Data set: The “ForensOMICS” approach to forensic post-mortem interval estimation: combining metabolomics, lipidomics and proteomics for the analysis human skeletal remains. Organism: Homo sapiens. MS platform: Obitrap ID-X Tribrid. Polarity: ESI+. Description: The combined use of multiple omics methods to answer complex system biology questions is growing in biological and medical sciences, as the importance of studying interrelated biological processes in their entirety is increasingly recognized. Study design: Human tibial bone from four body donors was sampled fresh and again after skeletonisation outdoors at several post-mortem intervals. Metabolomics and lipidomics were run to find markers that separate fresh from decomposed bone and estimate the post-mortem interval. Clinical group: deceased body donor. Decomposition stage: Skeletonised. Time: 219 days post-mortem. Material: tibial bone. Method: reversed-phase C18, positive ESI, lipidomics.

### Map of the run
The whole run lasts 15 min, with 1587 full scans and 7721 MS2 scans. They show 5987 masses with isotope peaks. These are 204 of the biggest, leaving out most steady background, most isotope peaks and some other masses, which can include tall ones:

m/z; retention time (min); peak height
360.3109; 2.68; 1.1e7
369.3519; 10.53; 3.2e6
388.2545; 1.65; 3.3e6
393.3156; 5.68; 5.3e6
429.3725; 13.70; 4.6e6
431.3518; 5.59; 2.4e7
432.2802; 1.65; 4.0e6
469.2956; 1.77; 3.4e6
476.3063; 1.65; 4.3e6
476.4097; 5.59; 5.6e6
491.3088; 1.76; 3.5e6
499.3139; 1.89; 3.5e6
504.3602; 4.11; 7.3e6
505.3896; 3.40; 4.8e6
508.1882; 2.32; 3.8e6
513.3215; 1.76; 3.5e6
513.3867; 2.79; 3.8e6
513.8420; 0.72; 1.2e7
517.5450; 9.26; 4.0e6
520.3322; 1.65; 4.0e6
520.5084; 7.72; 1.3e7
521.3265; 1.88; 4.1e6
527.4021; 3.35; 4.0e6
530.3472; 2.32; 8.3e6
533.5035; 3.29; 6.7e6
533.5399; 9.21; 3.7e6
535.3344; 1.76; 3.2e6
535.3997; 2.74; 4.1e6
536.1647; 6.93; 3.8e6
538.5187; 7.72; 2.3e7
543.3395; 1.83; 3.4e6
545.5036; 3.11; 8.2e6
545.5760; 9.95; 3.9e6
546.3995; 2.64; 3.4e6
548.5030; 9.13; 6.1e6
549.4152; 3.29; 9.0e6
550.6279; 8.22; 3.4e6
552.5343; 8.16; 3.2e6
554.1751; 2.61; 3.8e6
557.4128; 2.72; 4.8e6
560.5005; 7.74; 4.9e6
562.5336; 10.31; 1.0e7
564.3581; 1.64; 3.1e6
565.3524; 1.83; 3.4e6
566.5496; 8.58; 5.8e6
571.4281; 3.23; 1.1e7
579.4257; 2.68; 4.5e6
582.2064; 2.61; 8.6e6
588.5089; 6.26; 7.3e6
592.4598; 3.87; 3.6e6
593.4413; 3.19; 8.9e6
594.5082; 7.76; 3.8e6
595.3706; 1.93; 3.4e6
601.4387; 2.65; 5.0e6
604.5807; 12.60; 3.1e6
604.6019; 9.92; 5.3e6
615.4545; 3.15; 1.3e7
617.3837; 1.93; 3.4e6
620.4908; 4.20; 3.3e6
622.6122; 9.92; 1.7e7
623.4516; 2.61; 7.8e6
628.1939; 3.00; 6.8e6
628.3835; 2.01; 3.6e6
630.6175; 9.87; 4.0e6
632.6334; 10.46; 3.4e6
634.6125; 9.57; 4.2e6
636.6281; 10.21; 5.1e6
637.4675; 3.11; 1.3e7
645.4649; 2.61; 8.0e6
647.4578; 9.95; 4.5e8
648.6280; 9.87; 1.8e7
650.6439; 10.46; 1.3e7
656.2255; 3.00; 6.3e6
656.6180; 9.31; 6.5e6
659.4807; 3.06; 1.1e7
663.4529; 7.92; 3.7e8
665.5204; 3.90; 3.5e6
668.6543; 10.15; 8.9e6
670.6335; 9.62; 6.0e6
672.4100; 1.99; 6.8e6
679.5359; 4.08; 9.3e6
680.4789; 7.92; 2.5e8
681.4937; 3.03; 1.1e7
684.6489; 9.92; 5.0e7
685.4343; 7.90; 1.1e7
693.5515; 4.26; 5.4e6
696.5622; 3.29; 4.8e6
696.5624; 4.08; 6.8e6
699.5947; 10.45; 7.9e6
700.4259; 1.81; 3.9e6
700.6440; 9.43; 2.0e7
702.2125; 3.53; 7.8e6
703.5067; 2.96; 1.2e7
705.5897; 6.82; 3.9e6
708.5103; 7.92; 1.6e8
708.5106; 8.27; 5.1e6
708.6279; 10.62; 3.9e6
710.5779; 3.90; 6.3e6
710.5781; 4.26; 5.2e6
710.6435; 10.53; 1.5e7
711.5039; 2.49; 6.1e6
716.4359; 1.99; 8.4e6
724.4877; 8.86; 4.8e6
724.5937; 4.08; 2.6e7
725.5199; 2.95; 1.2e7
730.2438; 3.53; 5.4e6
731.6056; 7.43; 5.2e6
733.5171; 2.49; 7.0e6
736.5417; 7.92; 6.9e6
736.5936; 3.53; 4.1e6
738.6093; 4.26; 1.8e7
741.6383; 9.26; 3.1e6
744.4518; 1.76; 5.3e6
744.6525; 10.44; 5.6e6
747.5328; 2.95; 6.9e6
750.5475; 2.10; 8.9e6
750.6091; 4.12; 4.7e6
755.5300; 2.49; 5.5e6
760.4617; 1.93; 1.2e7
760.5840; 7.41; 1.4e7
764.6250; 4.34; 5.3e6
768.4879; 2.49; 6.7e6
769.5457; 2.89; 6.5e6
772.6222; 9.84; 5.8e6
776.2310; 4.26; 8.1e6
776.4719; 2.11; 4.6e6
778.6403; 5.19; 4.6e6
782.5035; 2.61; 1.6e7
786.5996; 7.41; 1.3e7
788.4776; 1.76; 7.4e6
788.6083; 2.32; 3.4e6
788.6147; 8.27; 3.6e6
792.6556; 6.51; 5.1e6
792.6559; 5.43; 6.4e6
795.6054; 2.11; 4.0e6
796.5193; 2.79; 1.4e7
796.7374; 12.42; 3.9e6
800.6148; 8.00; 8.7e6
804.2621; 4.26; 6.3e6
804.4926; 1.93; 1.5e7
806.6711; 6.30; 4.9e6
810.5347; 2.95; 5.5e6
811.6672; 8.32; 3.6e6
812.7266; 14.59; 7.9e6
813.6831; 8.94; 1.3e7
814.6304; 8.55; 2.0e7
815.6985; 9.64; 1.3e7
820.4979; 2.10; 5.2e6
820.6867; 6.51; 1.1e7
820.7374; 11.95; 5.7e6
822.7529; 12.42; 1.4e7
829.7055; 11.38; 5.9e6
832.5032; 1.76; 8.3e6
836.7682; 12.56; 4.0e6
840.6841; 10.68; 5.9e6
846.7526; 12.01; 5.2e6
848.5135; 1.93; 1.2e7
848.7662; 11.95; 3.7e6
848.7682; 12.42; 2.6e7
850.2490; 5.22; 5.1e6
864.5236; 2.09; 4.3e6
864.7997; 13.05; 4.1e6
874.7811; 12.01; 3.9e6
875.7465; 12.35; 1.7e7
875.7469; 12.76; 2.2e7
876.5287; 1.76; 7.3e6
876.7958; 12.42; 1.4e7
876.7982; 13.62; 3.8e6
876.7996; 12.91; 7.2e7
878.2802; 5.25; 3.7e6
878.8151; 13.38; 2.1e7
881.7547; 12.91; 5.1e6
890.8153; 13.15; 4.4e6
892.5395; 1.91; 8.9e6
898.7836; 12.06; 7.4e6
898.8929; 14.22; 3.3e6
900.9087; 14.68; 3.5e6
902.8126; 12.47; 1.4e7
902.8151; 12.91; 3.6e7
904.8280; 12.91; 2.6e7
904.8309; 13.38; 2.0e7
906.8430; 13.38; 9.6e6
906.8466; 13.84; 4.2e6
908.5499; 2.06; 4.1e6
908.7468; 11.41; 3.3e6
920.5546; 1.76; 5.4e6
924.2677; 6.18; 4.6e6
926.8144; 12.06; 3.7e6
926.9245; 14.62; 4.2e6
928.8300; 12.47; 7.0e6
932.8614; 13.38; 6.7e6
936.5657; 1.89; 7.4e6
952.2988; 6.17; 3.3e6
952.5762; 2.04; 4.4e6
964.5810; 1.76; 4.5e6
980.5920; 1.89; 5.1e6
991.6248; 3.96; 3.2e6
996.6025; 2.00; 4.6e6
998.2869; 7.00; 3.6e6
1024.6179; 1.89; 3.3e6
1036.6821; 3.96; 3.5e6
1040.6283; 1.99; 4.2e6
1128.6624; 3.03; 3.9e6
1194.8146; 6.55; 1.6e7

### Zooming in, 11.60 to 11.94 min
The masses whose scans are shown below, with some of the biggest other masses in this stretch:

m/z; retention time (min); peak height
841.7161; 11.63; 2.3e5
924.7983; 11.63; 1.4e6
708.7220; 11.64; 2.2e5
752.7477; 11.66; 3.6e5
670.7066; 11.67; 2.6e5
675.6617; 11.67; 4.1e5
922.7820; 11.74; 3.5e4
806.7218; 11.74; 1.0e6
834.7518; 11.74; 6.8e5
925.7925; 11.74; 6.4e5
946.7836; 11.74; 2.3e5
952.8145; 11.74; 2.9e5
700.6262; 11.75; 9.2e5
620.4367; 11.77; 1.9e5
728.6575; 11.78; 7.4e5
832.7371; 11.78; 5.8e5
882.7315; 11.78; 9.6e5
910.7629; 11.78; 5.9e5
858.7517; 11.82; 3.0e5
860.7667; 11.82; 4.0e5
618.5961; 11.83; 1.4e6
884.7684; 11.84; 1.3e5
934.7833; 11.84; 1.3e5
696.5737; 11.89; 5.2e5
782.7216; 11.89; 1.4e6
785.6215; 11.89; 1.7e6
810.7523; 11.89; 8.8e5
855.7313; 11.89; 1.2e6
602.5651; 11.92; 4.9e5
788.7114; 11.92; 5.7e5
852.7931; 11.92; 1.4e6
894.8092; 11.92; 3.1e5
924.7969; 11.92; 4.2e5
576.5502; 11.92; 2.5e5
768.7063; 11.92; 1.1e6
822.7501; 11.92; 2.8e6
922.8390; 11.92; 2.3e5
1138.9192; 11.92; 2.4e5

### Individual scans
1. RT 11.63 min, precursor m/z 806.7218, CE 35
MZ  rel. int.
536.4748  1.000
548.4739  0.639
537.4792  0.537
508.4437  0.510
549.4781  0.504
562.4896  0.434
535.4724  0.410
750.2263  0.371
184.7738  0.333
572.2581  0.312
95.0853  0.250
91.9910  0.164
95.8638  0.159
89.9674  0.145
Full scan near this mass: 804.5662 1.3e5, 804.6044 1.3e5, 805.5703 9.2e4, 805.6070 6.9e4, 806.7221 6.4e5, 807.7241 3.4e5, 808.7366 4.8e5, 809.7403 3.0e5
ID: The ion is C50H96NO6+.

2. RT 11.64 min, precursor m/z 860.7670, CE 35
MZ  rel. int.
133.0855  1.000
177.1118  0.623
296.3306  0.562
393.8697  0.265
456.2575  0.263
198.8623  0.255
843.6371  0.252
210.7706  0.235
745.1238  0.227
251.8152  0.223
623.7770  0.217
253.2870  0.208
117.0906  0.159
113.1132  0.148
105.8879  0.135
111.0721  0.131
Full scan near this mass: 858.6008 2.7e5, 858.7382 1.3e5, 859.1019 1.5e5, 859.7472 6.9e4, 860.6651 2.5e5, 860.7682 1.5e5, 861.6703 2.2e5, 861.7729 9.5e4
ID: Ion formula probably C54H102NO6+. This scan alone may not settle the call. The spectrum may be mixed.

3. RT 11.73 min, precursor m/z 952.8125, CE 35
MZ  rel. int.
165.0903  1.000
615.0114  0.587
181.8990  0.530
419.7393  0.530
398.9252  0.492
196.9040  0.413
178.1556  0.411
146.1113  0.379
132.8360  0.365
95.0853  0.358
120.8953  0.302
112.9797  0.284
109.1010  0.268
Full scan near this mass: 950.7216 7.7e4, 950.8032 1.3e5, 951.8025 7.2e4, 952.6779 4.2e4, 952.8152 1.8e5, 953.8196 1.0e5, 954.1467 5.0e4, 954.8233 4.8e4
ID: Ion formula probably C61H108NO6+. The selected precursor is its M+2 isotope peak.

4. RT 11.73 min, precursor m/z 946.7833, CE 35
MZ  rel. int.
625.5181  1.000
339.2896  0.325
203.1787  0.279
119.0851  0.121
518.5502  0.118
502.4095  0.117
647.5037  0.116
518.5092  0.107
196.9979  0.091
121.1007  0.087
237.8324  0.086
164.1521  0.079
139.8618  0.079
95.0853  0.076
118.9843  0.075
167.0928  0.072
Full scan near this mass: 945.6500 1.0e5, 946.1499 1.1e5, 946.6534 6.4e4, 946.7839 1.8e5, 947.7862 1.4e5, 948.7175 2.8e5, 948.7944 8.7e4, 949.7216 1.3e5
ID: [M+NH4]+ of TG 58:9, C61H100O6 (rule-based lipid annotation).
Peak assignments:
647.5037 = C43H67O4+
625.5181 = C41H69O4+
502.4095 = C28H56NO6+
339.2896 = C21H39O3+
203.1787 = C15H23+
121.1007 = C9H13+
119.0851 = C9H11+
95.0853 = C7H11+

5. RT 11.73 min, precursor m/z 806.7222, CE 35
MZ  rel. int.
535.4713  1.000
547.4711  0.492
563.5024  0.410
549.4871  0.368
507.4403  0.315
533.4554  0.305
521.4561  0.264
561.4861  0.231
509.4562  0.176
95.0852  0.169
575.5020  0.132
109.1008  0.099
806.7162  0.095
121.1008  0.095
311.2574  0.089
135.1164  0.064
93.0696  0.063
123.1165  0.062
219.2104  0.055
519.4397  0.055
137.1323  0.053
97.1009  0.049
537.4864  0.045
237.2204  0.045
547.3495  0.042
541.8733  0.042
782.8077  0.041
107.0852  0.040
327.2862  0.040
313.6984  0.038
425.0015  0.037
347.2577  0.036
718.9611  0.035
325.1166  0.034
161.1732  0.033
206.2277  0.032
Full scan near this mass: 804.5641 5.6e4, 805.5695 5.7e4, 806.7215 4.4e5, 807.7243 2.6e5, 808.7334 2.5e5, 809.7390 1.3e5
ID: [M+NH4]+ of TG 47:2, C50H92O6 (rule-based lipid annotation).
Peak assignments:
806.7162 = C50H96NO6+ (precursor)
575.5020 = C37H67O4+
563.5024 = C36H67O4+
561.4861 = C36H65O4+
549.4871 = C35H65O4+
547.4711 = C35H63O4+
537.4864 = C34H65O4+
535.4713 = C34H63O4+
533.4554 = C34H61O4+
521.4561 = C33H61O4+
519.4397 = C33H59O4+
509.4562 = C32H61O4+
507.4403 = C32H59O4+
311.2574 = C19H35O3+
237.2204 = C16H29O+
219.2104 = C16H27+
137.1323 = C10H17+
135.1164 = C10H15+
123.1165 = C9H15+
121.1008 = C9H13+
109.1008 = C8H13+
97.1009 = C7H13+
95.0852 = C7H11+
93.0696 = C7H9+

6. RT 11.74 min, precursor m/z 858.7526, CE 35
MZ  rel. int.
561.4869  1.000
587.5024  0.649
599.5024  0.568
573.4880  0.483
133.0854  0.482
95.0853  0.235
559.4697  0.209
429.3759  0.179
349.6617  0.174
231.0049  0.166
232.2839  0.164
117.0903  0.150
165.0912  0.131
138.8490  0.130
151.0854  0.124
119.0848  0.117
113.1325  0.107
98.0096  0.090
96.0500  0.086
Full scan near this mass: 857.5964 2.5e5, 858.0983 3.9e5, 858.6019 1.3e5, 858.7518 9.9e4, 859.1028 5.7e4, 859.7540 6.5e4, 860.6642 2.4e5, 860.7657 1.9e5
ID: Ion C54H100NO6+, likely [M+NH4]+ of C54H96O6; structure open. (p = 1.00). Class: Glycerolipids.
Peak assignments:
599.5024 = C39H67O4+
587.5024 = C38H67O4+
573.4880 = C37H65O4+
561.4869 = C36H65O4+
559.4697 = C36H63O4+
165.0912 = C10H13O2+
119.0848 = C9H11+
117.0903 = C6H13O2+
113.1325 = C8H17+
95.0853 = C7H11+

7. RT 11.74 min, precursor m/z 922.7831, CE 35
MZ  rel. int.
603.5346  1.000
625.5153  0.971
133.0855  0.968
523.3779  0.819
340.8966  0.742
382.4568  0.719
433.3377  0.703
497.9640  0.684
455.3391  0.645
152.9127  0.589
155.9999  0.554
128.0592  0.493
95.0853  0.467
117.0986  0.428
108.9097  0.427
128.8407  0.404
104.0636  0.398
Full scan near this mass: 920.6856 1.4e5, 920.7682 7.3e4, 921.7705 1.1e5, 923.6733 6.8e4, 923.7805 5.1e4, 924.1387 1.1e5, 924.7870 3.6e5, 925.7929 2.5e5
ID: The ion is C59H104NO6+. (p = 1.00). Class: Glycerolipids.
Peak assignments:
625.5153 = C41H69O4+
603.5346 = C39H71O4+
523.3779 = C34H51O4+
455.3391 = C29H45NO3+•
95.0853 = C7H11+

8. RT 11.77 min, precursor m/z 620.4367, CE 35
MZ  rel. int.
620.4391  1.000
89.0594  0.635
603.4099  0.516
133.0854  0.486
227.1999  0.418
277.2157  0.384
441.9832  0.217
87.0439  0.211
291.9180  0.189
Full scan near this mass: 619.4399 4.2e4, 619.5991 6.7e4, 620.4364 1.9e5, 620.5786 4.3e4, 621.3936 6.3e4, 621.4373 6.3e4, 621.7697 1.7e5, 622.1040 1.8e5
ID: Ion C32H62NO10+, likely [M+NH4]+ of C32H58O10; structure open. (p = 0.93).
Peak assignments:
620.4391 = C32H62NO10+ (precursor)
603.4099 = C32H59O10+ (NH3 lost)
277.2157 = C18H29O2+
227.1999 = C14H27O2+
89.0594 = C4H9O2+
87.0439 = C4H7O2+
Possible structures for C32H58O10 [M+NH4]+ (probability):
0.29 Igepal CA, CC(C)(C)CC(C)(C)c1ccc(OCCOCCOCCOCCOCCOCCOCCOCCOCCO)cc1
0.17 CCCCCCCCc1ccc(OCCOCCOCCOCCOCCOCCOCCOCCOCCO)cc1
0.03 CCCCCCCCc1ccccc1OCCOCCOCCOCCOCCOCCOCCOCCOCCO
0.51 not listed

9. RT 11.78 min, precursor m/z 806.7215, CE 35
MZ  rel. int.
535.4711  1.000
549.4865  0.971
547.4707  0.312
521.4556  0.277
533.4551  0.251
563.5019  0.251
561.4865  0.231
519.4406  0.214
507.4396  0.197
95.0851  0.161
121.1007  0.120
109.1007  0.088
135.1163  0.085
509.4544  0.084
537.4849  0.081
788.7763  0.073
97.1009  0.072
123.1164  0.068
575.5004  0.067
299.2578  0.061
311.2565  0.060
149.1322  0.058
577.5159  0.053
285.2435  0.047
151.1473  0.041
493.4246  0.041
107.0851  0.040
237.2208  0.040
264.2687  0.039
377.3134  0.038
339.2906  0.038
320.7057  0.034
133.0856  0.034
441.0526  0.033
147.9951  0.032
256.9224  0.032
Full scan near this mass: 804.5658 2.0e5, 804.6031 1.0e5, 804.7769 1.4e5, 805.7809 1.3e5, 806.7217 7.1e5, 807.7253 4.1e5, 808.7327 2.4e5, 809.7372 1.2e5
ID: Level 3: TG 47:2 | C50H92O6 | [M+NH4]+.
Peak assignments:
577.5159 = C37H69O4+
575.5004 = C37H67O4+
563.5019 = C36H67O4+
561.4865 = C36H65O4+
549.4865 = C35H65O4+
547.4707 = C35H63O4+
537.4849 = C34H65O4+
535.4711 = C34H63O4+
533.4551 = C34H61O4+
521.4556 = C33H61O4+
519.4406 = C33H59O4+
509.4544 = C32H61O4+
507.4396 = C32H59O4+
493.4246 = C31H57O4+
311.2565 = C19H35O3+
299.2578 = C18H35O3+
151.1473 = C11H19+
149.1322 = C11H17+
135.1163 = C10H15+
123.1164 = C9H15+
121.1007 = C9H13+
109.1007 = C8H13+
107.0851 = C8H11+
97.1009 = C7H13+
95.0851 = C7H11+

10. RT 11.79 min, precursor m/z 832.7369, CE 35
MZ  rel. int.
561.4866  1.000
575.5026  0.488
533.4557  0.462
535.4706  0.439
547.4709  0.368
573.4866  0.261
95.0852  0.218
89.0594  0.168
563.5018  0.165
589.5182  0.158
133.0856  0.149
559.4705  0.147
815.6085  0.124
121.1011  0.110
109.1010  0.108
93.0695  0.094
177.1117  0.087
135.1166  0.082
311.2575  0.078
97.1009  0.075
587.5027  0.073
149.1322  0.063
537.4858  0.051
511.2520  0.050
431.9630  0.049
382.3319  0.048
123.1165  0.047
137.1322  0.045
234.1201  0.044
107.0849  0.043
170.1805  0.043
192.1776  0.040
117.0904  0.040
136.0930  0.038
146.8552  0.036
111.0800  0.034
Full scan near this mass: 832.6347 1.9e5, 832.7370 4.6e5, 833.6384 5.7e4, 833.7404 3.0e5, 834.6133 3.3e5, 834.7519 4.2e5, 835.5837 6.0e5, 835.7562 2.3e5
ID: Level 3: TG 49:3 | C52H94O6 | [M+NH4]+.
Peak assignments:
589.5182 = C38H69O4+
587.5027 = C38H67O4+
575.5026 = C37H67O4+
573.4866 = C37H65O4+
563.5018 = C36H67O4+
561.4866 = C36H65O4+
559.4705 = C36H63O4+
547.4709 = C35H63O4+
537.4858 = C34H65O4+
535.4706 = C34H63O4+
533.4557 = C34H61O4+
382.3319 = C23H44NO3+
311.2575 = C19H35O3+
149.1322 = C11H17+
137.1322 = C10H17+
135.1166 = C10H15+
123.1165 = C9H15+
121.1011 = C9H13+
117.0904 = C6H13O2+
109.1010 = C8H13+
107.0849 = C8H11+
97.1009 = C7H13+
95.0852 = C7H11+
93.0695 = C7H9+

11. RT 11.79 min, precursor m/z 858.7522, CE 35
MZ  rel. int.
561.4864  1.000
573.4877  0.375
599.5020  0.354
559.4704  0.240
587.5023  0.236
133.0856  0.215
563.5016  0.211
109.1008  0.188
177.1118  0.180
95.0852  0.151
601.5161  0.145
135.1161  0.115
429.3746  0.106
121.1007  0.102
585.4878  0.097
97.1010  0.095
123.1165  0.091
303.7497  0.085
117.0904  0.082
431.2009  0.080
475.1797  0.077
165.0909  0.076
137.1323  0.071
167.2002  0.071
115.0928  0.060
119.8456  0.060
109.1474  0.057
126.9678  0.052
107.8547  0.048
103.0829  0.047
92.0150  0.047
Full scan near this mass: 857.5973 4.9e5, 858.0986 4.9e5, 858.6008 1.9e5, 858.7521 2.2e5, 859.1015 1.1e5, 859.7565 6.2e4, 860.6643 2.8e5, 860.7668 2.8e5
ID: Ion formula probably C54H100NO6+.
Peak assignments:
601.5161 = C39H69O4+
599.5020 = C39H67O4+
587.5023 = C38H67O4+
585.4878 = C38H65O4+
573.4877 = C37H65O4+
563.5016 = C36H67O4+
561.4864 = C36H65O4+
559.4704 = C36H63O4+
165.0909 = C10H13O2+
137.1323 = C10H17+
135.1161 = C10H15+
123.1165 = C9H15+
121.1007 = C9H13+
117.0904 = C6H13O2+
109.1008 = C8H13+
97.1010 = C7H13+
95.0852 = C7H11+

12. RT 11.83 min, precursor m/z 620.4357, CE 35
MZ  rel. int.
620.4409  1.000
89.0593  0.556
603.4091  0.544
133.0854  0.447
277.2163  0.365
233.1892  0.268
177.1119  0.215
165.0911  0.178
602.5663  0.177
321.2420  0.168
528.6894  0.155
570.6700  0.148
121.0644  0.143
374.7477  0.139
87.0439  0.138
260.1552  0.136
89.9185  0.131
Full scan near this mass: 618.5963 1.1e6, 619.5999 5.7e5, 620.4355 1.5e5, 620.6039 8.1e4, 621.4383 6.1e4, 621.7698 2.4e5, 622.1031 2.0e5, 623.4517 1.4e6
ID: Ion C32H62NO10+, likely [M+NH4]+ of C32H58O10; structure open. (p = 0.92).
Peak assignments:
620.4409 = C32H62NO10+ (precursor)
603.4091 = C32H59O10+ (NH3 lost)
321.2420 = C20H33O3+
277.2163 = C18H29O2+
260.1552 = C20H20+•
233.1892 = C16H25O+
177.1119 = C8H17O4+
165.0911 = C10H13O2+
121.0644 = C8H9O+
89.0593 = C4H9O2+
87.0439 = C4H7O2+
Possible structures for C32H58O10 [M+NH4]+ (probability):
0.28 Igepal CA, CC(C)(C)CC(C)(C)c1ccc(OCCOCCOCCOCCOCCOCCOCCOCCOCCO)cc1
0.17 CCCCCCCCc1ccc(OCCOCCOCCOCCOCCOCCOCCOCCOCCO)cc1
0.03 CCCCCCCCc1ccccc1OCCOCCOCCOCCOCCOCCOCCOCCOCCO
0.52 not listed

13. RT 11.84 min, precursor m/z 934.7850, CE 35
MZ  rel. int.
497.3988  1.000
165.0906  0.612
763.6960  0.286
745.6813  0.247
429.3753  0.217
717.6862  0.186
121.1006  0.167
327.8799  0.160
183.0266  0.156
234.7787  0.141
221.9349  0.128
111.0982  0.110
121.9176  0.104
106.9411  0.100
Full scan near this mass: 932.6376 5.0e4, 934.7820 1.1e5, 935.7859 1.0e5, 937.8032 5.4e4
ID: The ion is C60H104NO6+. (p = 0.91).
Peak assignments:
763.6960 = C52H91O3+
745.6813 = C52H89O2+
717.6862 = C51H89O+
497.3988 = C33H53O3+
165.0906 = C10H13O2+
121.1006 = C9H13+

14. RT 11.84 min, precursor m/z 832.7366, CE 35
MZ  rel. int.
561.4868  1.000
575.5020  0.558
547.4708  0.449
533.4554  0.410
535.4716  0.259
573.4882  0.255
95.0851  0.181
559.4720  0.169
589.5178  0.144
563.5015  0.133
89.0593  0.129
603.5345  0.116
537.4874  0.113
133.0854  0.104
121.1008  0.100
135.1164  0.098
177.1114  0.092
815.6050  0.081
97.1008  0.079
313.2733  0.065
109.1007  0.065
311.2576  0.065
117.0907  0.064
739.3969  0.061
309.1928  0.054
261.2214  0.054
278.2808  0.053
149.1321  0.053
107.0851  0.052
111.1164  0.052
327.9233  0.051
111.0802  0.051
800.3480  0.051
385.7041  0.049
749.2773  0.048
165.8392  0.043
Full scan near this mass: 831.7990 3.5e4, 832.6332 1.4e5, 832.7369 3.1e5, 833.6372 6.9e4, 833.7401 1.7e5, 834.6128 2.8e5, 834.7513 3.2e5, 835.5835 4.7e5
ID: [M+NH4]+ of TG 49:3, C52H94O6 (rule-based lipid annotation).
Peak assignments:
603.5345 = C39H71O4+
589.5178 = C38H69O4+
575.5020 = C37H67O4+
573.4882 = C37H65O4+
563.5015 = C36H67O4+
561.4868 = C36H65O4+
559.4720 = C36H63O4+
547.4708 = C35H63O4+
537.4874 = C34H65O4+
535.4716 = C34H63O4+
533.4554 = C34H61O4+
313.2733 = C19H37O3+
311.2576 = C19H35O3+
261.2214 = C18H29O+
149.1321 = C11H17+
135.1164 = C10H15+
121.1008 = C9H13+
117.0907 = C6H13O2+
111.1164 = C8H15+
111.0802 = C7H11O+
109.1007 = C8H13+
107.0851 = C8H11+
97.1008 = C7H13+
95.0851 = C7H11+

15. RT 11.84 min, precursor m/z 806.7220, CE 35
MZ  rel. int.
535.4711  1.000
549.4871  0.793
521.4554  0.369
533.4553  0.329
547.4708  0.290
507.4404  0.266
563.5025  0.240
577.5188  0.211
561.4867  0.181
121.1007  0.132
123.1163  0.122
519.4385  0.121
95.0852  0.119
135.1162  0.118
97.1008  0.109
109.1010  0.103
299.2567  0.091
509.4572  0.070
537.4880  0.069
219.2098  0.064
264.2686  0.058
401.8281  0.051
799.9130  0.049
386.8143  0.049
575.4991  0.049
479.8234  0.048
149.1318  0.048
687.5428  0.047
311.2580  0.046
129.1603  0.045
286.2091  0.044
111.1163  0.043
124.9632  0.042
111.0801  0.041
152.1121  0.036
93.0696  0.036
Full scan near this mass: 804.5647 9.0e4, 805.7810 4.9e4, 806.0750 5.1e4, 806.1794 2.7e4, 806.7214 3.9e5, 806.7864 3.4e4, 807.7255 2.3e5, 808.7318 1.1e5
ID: [M+NH4]+ of TG 47:2, C50H92O6 (rule-based lipid annotation).
Peak assignments:
577.5188 = C37H69O4+
563.5025 = C36H67O4+
561.4867 = C36H65O4+
549.4871 = C35H65O4+
547.4708 = C35H63O4+
537.4880 = C34H65O4+
535.4711 = C34H63O4+
533.4553 = C34H61O4+
521.4554 = C33H61O4+
519.4385 = C33H59O4+
507.4404 = C32H59O4+
311.2580 = C19H35O3+
299.2567 = C18H35O3+
264.2686 = C18H34N+
219.2098 = C16H27+
149.1318 = C11H17+
135.1162 = C10H15+
123.1163 = C9H15+
121.1007 = C9H13+
111.1163 = C8H15+
111.0801 = C7H11O+
109.1010 = C8H13+
97.1008 = C7H13+
95.0852 = C7H11+

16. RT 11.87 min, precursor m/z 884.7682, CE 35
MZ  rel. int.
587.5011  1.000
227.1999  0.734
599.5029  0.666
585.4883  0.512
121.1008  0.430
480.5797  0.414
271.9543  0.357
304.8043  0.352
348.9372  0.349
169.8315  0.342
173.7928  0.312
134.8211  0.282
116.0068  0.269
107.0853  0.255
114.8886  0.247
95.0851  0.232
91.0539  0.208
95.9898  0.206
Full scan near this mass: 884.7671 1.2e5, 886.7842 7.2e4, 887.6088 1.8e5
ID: triacylglycerol; TG 53:5; C56H98O6; [M+NH4]+.
Peak assignments:
599.5029 = C39H67O4+
587.5011 = C38H67O4+
585.4883 = C38H65O4+
227.1999 = C14H27O2+
121.1008 = C9H13+
107.0853 = C8H11+
95.0851 = C7H11+
91.0539 = C7H7+

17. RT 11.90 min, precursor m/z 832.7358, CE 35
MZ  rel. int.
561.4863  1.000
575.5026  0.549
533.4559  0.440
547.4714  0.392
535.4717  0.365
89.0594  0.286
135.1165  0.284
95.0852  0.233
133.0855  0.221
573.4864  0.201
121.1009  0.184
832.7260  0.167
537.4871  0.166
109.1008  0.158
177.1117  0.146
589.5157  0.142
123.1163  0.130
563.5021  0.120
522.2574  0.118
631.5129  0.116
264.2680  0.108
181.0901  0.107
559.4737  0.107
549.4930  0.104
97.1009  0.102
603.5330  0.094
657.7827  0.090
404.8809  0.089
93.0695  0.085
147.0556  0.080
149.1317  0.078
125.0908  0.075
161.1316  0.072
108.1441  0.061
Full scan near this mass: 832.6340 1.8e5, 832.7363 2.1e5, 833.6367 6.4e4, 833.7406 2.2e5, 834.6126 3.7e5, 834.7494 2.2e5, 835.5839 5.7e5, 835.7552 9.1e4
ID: Ion formula probably C52H98NO6+.
Peak assignments:
631.5129 = C39H69NO5+•
603.5330 = C39H71O4+
589.5157 = C38H69O4+
575.5026 = C37H67O4+
573.4864 = C37H65O4+
563.5021 = C36H67O4+
561.4863 = C36H65O4+
547.4714 = C35H63O4+
537.4871 = C34H65O4+
535.4717 = C34H63O4+
533.4559 = C34H61O4+
264.2680 = C18H34N+
161.1316 = C12H17+
149.1317 = C11H17+
135.1165 = C10H15+
123.1163 = C9H15+
121.1009 = C9H13+
109.1008 = C8H13+
97.1009 = C7H13+
95.0852 = C7H11+
93.0695 = C7H9+

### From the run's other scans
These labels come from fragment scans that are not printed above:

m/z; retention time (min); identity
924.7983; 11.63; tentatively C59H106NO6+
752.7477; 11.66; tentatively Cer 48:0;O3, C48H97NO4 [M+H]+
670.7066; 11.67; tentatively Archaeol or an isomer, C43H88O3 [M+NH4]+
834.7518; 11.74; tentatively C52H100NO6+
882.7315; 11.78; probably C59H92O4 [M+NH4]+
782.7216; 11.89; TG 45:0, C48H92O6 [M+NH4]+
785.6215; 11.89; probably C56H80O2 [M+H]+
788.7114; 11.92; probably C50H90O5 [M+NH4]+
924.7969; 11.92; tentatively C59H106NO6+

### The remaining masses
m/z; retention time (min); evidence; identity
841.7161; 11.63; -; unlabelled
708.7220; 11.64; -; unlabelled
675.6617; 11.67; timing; probably [M+Na]+ of the molecule that gives 670.7066 (tentatively Archaeol or an isomer)
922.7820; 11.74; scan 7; C59H104NO6+
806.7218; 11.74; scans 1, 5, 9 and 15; TG 47:2, C50H92O6 [M+NH4]+
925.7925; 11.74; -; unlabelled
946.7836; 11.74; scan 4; TG 58:9, C61H100O6 [M+NH4]+
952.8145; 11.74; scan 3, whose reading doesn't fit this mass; unlabelled
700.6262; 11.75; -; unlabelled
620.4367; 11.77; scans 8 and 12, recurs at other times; probably C32H58O10 [M+NH4]+ (perhaps background, or a peak's tail)
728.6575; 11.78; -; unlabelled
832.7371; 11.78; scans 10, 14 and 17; TG 49:3, C52H94O6 [M+NH4]+
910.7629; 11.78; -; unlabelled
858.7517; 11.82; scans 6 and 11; probably C54H96O6 [M+NH4]+
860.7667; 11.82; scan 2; tentatively C54H102NO6+ (the spectrum may be mixed)
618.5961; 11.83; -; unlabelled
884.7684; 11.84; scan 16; TG 53:5, C56H98O6 [M+NH4]+
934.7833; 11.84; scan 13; C60H104NO6+
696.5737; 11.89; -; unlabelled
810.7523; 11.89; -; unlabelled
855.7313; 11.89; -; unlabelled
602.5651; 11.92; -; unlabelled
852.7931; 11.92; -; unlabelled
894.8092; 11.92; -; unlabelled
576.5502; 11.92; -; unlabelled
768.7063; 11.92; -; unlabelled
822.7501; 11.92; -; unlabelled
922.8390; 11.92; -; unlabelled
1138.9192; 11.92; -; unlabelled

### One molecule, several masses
- At 11.67 min, 2 masses probably come from one molecule, tentatively Archaeol or an isomer (C43H88O3): 670.7066 [M+NH4]+ and 675.6617 [M+Na]+.